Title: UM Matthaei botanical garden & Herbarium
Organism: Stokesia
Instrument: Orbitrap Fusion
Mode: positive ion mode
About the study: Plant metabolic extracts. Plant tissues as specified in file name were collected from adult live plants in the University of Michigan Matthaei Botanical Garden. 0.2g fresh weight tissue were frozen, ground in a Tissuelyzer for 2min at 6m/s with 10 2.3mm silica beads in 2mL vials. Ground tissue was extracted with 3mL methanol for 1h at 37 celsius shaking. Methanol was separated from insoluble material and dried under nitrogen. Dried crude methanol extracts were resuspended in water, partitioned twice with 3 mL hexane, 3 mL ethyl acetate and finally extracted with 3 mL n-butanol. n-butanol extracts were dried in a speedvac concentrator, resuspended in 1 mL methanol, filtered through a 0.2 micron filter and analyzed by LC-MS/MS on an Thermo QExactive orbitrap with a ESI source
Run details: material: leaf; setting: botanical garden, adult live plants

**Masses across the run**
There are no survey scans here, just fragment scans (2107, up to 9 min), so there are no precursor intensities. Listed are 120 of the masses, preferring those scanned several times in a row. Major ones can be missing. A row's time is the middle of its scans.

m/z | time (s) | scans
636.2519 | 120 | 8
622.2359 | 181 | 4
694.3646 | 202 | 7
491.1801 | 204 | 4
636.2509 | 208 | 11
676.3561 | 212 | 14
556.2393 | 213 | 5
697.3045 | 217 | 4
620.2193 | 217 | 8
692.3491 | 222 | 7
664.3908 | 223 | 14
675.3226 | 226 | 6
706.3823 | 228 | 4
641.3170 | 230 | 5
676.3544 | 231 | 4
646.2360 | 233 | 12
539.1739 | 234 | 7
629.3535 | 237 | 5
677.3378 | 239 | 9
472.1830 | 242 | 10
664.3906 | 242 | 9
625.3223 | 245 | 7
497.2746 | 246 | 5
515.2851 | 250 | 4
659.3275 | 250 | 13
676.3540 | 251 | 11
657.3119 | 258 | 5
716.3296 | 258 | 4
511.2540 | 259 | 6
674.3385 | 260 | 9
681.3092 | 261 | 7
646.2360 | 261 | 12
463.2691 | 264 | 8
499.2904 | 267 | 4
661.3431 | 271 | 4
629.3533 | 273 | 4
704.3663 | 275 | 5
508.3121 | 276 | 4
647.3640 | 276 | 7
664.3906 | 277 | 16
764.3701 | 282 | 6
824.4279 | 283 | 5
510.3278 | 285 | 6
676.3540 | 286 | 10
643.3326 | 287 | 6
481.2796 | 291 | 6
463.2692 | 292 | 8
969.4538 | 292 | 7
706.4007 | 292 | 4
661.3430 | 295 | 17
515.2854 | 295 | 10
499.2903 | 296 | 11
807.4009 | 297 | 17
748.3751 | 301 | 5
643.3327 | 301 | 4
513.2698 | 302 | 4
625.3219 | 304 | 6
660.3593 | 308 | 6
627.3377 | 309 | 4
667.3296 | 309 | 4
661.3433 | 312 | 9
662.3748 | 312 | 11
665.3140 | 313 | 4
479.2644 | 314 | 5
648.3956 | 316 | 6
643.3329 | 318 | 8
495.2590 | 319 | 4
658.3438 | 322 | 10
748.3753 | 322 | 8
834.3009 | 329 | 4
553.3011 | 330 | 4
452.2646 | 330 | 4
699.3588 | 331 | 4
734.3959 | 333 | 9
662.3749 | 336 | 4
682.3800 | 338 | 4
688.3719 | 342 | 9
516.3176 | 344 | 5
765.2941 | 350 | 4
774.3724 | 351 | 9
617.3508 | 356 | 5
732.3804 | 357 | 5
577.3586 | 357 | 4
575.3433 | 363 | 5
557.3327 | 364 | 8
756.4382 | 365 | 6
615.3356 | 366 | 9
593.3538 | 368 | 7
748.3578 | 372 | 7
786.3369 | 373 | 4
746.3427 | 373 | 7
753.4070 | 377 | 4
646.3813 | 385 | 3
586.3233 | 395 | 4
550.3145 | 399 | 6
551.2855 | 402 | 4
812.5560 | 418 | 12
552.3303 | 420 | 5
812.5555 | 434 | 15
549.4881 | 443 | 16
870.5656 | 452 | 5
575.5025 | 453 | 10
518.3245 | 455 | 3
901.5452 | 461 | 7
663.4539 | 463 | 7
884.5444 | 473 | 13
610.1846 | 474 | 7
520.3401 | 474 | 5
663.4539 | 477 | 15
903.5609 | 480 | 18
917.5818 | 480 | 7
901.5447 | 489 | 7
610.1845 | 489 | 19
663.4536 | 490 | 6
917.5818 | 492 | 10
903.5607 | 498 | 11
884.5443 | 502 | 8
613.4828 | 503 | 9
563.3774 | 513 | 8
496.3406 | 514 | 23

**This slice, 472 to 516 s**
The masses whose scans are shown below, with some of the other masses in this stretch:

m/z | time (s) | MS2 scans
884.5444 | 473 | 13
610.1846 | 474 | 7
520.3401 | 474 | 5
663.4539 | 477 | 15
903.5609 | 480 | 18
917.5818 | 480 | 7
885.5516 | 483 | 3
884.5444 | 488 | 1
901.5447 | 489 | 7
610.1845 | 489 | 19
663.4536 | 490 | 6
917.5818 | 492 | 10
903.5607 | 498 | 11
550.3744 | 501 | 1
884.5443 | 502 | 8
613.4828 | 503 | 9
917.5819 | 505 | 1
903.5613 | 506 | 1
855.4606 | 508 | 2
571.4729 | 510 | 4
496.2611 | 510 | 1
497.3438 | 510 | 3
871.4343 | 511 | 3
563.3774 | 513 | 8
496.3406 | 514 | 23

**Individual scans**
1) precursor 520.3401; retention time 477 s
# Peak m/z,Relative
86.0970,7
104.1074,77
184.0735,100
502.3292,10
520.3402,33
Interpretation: Fragments are those of a lysophosphatidylcholine. Mass fits LPC 18:2, C26H50NO7P, as [M+H]+.
Assigned peaks: 520.3402 C26H51NO7P+ (precursor) | 502.3292 C26H49NO6P+ loss of H2O | 184.0735 C5H15NO4P+ | 104.1074 C5H14NO+ | 86.0970 C5H12N+

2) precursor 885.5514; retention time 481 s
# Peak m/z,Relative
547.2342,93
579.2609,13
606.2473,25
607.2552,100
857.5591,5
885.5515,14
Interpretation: Tentatively Pheophytin-b, C=Cc1c(C)c2cc3nc(c4c5[nH]c(cc6nc(cc1[nH]2)C(C=O)=C6CC)c(C)c5C(=O)C4C(=O)OC)C(CCC(=O)OCC=C(C)CCCC(C)CCCC(C)CCCC(C)C)C3C or a related isomer (C55H72N4O6, [M+H]+). Estimated probability 0.67.
Assigned peaks: 885.5515 C55H73N4O6+ (precursor) | 857.5591 C54H73N4O5+ loss of CO | 607.2552 C35H35N4O6+ | 606.2473 C35H34N4O6+• | 579.2609 C34H35N4O5+ | 547.2342 C33H31N4O4+

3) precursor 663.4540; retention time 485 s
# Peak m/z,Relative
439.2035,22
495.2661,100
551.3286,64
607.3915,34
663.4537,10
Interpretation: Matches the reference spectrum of Tris(2,4-di-tert-butylphenyl)phosphate. Formula C42H63O4P, ion [M+H]+, structure CC(C)(C)c1ccc(OP(=O)(Oc2ccc(C(C)(C)C)cc2C(C)(C)C)Oc2ccc(C(C)(C)C)cc2C(C)(C)C)c(C(C)(C)C)c1. Belongs to Organic acids and derivatives / Organic phosphoric acids and derivatives.
Assigned peaks: 663.4537 C42H64O4P+ (precursor) | 607.3915 C38H56O4P+ loss of C4H8 | 551.3286 C34H48O4P+ | 495.2661 C30H40O4P+ | 439.2035 C26H32O4P+

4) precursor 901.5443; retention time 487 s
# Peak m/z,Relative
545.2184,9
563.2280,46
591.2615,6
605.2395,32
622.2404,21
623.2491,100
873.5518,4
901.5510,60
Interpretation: Tentatively C=CC1=C(C)C2=NC1=CC1=NC(=C(CC)C1=CO)C=c1[nH]c3c(c1C)C(=O)C(O)(C(=O)OC)C=3C1=NC(=C2)C(C)C1CCC(=O)OCC=C(C)CCCC(C)CCCC(C)CCCC(C)C or a related isomer (C55H72N4O7, [M+H]+). Estimated probability 0.50.
Assigned peaks: 901.5510 C55H73N4O7+ (precursor) | 873.5518 C54H73N4O6+ loss of CO | 623.2491 C35H35N4O7+ | 622.2404 C35H34N4O7+• | 605.2395 C35H33N4O6+ | 591.2615 C35H35N4O5+ | 563.2280 C33H31N4O5+ | 545.2184 C33H29N4O4+

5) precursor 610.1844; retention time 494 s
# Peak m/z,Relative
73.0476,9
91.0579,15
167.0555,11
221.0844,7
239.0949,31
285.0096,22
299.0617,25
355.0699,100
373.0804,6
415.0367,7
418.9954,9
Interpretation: Likely siloxane background ion. Estimated probability 0.95.

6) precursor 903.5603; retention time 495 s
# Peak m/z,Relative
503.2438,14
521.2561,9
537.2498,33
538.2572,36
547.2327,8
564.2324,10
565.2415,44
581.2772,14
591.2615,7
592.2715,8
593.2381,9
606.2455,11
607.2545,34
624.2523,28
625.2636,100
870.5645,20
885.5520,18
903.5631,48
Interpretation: Tentatively C=Cc1c(C)c2cc3nc(c4c5nc(cc6[nH]c(cc1[nH]2)c(C)c6CC)C(C)=C5C(=O)OC4(O)C(=O)OC)C(CCC(=O)OCC=C(C)CCCC(C)CCCC(C)CCCC(C)C)C3C or a related isomer (C55H74N4O7, [M+H]+). Estimated probability 0.61. Likely class: Tetrapyrroles and derivatives.
Assigned peaks: 903.5631 C55H75N4O7+ (precursor) | 885.5520 C55H73N4O6+ loss of H2O | 625.2636 C35H37N4O7+ | 607.2545 C35H35N4O6+ | 606.2455 C35H34N4O6+• | 593.2381 C34H33N4O6+ | 592.2715 C37H38NO6+ | 591.2615 C35H35N4O5+ | 581.2772 C34H37N4O5+ | 547.2327 C33H31N4O4+ | 537.2498 C32H33N4O4+

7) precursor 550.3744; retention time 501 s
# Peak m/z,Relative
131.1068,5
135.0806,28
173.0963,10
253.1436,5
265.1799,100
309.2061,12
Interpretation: Tentatively CCCCOCCOCC(O)COc1ccc(C(C)(C)c2ccc(OCC(O)COCCCC)cc2)cc1 (C31H48O7, [M+NH4]+). Estimated probability 0.65. Likely class: Benzene and substituted derivatives.
Structure candidates for C31H48O7 [M+NH4]+, most likely first: CCCCOCCOCC(O)COc1ccc(C(C)(C)c2ccc(OCC(O)COCCCC)cc2)cc1: 0.65 | CC(C)COCCOCC(O)COc1ccc(C(C)(C)c2ccc(OCC(O)COCC(C)C)cc2)cc1 (in silico): 0.03 | something else: 0.32
Assigned peaks: 309.2061 C18H29O4+ | 265.1799 C16H25O3+ | 253.1436 C14H21O4+ | 173.0963 C12H13O+ | 135.0806 C9H11O+ | 131.1068 C7H15O2+

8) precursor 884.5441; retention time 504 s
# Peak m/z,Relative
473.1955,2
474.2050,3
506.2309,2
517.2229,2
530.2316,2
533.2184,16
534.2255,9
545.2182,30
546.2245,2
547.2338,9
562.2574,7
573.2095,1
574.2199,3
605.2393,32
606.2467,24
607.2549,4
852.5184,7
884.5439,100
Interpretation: Best ion formula, uncertain: C43H80NO17+. What was isolated is the M+2 isotope of that ion.

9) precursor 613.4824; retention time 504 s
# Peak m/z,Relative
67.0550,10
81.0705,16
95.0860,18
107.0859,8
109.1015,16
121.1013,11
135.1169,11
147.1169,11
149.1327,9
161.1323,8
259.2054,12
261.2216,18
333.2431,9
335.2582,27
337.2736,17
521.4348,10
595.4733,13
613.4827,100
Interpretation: Composition C39H65O5+; not identified further. Estimated probability 1.00. Likely class: Glycerolipids.
Assigned peaks: 613.4827 C39H65O5+ (precursor) | 595.4733 C39H63O4+ loss of H2O | 521.4348 C36H57O2+ loss of C3H8O3 | 337.2736 C21H37O3+ | 335.2582 C21H35O3+ | 333.2431 C21H33O3+ | 261.2216 C18H29O+ | 259.2054 C18H27O+ | 161.1323 C12H17+ | 149.1327 C11H17+ | 147.1169 C11H15+ | 135.1169 C10H15+ | 121.1013 C9H13+ | 109.1015 C8H13+ | 107.0859 C8H11+ | 95.0860 C7H11+ | 81.0705 C6H9+ | 67.0550 C5H7+

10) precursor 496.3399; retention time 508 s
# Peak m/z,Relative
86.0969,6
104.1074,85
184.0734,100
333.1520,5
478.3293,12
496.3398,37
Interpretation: [M+H]+ of LPC 16:0, C24H50NO7P (rule-based lipid annotation).
Assigned peaks: 496.3398 C24H51NO7P+ (precursor) | 478.3293 C24H49NO6P+ loss of H2O | 184.0734 C5H15NO4P+ | 104.1074 C5H14NO+ | 86.0969 C5H12N+

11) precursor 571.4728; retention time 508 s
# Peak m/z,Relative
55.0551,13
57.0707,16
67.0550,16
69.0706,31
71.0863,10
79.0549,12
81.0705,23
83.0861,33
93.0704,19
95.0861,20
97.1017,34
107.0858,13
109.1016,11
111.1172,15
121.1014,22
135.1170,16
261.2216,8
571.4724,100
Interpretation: Best ion formula, uncertain: C37H63O4+.
Assigned peaks: 571.4724 C37H63O4+ (precursor) | 261.2216 C18H29O+ | 135.1170 C10H15+ | 121.1014 C9H13+ | 111.1172 C8H15+ | 109.1016 C8H13+ | 107.0858 C8H11+ | 97.1017 C7H13+ | 95.0861 C7H11+ | 93.0704 C7H9+ | 83.0861 C6H11+ | 81.0705 C6H9+ | 79.0549 C6H7+ | 71.0863 C5H11+ | 69.0706 C5H9+ | 67.0550 C5H7+ | 57.0707 C4H9+ | 55.0551 C4H7+

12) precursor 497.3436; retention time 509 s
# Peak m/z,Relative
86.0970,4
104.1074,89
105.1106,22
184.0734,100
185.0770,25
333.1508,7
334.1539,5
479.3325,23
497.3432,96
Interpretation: Composition C24H51NO7P+; not identified further. Estimated probability 0.98. Likely class: Glycerophospholipids. What was isolated is the M+1 isotope of that ion.

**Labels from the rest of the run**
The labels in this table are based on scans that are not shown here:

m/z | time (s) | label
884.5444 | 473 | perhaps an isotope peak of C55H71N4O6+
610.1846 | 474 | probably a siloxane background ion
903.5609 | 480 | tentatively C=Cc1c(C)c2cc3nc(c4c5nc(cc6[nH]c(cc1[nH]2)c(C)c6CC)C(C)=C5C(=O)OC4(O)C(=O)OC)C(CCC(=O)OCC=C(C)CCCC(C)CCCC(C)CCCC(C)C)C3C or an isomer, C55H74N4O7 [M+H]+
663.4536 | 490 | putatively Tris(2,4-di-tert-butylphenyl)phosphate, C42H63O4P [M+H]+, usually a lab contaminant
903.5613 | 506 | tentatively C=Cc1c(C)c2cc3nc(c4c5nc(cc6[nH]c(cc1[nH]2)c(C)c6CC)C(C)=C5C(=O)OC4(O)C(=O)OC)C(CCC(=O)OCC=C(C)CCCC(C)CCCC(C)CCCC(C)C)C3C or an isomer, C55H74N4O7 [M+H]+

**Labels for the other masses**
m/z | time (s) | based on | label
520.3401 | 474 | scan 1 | LPC 18:2, C26H50NO7P [M+H]+
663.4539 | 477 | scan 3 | putatively Tris(2,4-di-tert-butylphenyl)phosphate, C42H63O4P [M+H]+, usually a lab contaminant
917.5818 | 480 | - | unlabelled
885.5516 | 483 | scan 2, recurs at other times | tentatively Pheophytin-b or an isomer, C55H72N4O6 [M+H]+ (perhaps background, or a peak's tail)
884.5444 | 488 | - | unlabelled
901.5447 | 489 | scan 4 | tentatively C=CC1=C(C)C2=NC1=CC1=NC(=C(CC)C1=CO)C=c1[nH]c3c(c1C)C(=O)C(O)(C(=O)OC)C=3C1=NC(=C2)C(C)C1CCC(=O)OCC=C(C)CCCC(C)CCCC(C)CCCC(C)C or an isomer, C55H72N4O7 [M+H]+
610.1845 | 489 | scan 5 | probably a siloxane background ion
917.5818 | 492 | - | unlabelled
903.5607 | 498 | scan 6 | tentatively C=Cc1c(C)c2cc3nc(c4c5nc(cc6[nH]c(cc1[nH]2)c(C)c6CC)C(C)=C5C(=O)OC4(O)C(=O)OC)C(CCC(=O)OCC=C(C)CCCC(C)CCCC(C)CCCC(C)C)C3C or an isomer, C55H74N4O7 [M+H]+
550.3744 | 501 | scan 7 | tentatively CCCCOCCOCC(O)COc1ccc(C(C)(C)c2ccc(OCC(O)COCCCC)cc2)cc1, C31H48O7 [M+NH4]+, usually a lab contaminant
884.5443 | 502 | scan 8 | perhaps an isotope peak of C43H80NO17+
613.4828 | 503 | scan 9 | C39H65O5+
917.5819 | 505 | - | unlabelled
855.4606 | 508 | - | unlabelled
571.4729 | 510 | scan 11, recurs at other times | tentatively C37H63O4+ (perhaps background, or a peak's tail)
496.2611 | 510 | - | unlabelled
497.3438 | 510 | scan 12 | perhaps an isotope peak of C24H51NO7P+
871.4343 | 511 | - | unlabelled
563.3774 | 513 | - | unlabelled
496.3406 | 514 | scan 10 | LPC 16:0, C24H50NO7P [M+H]+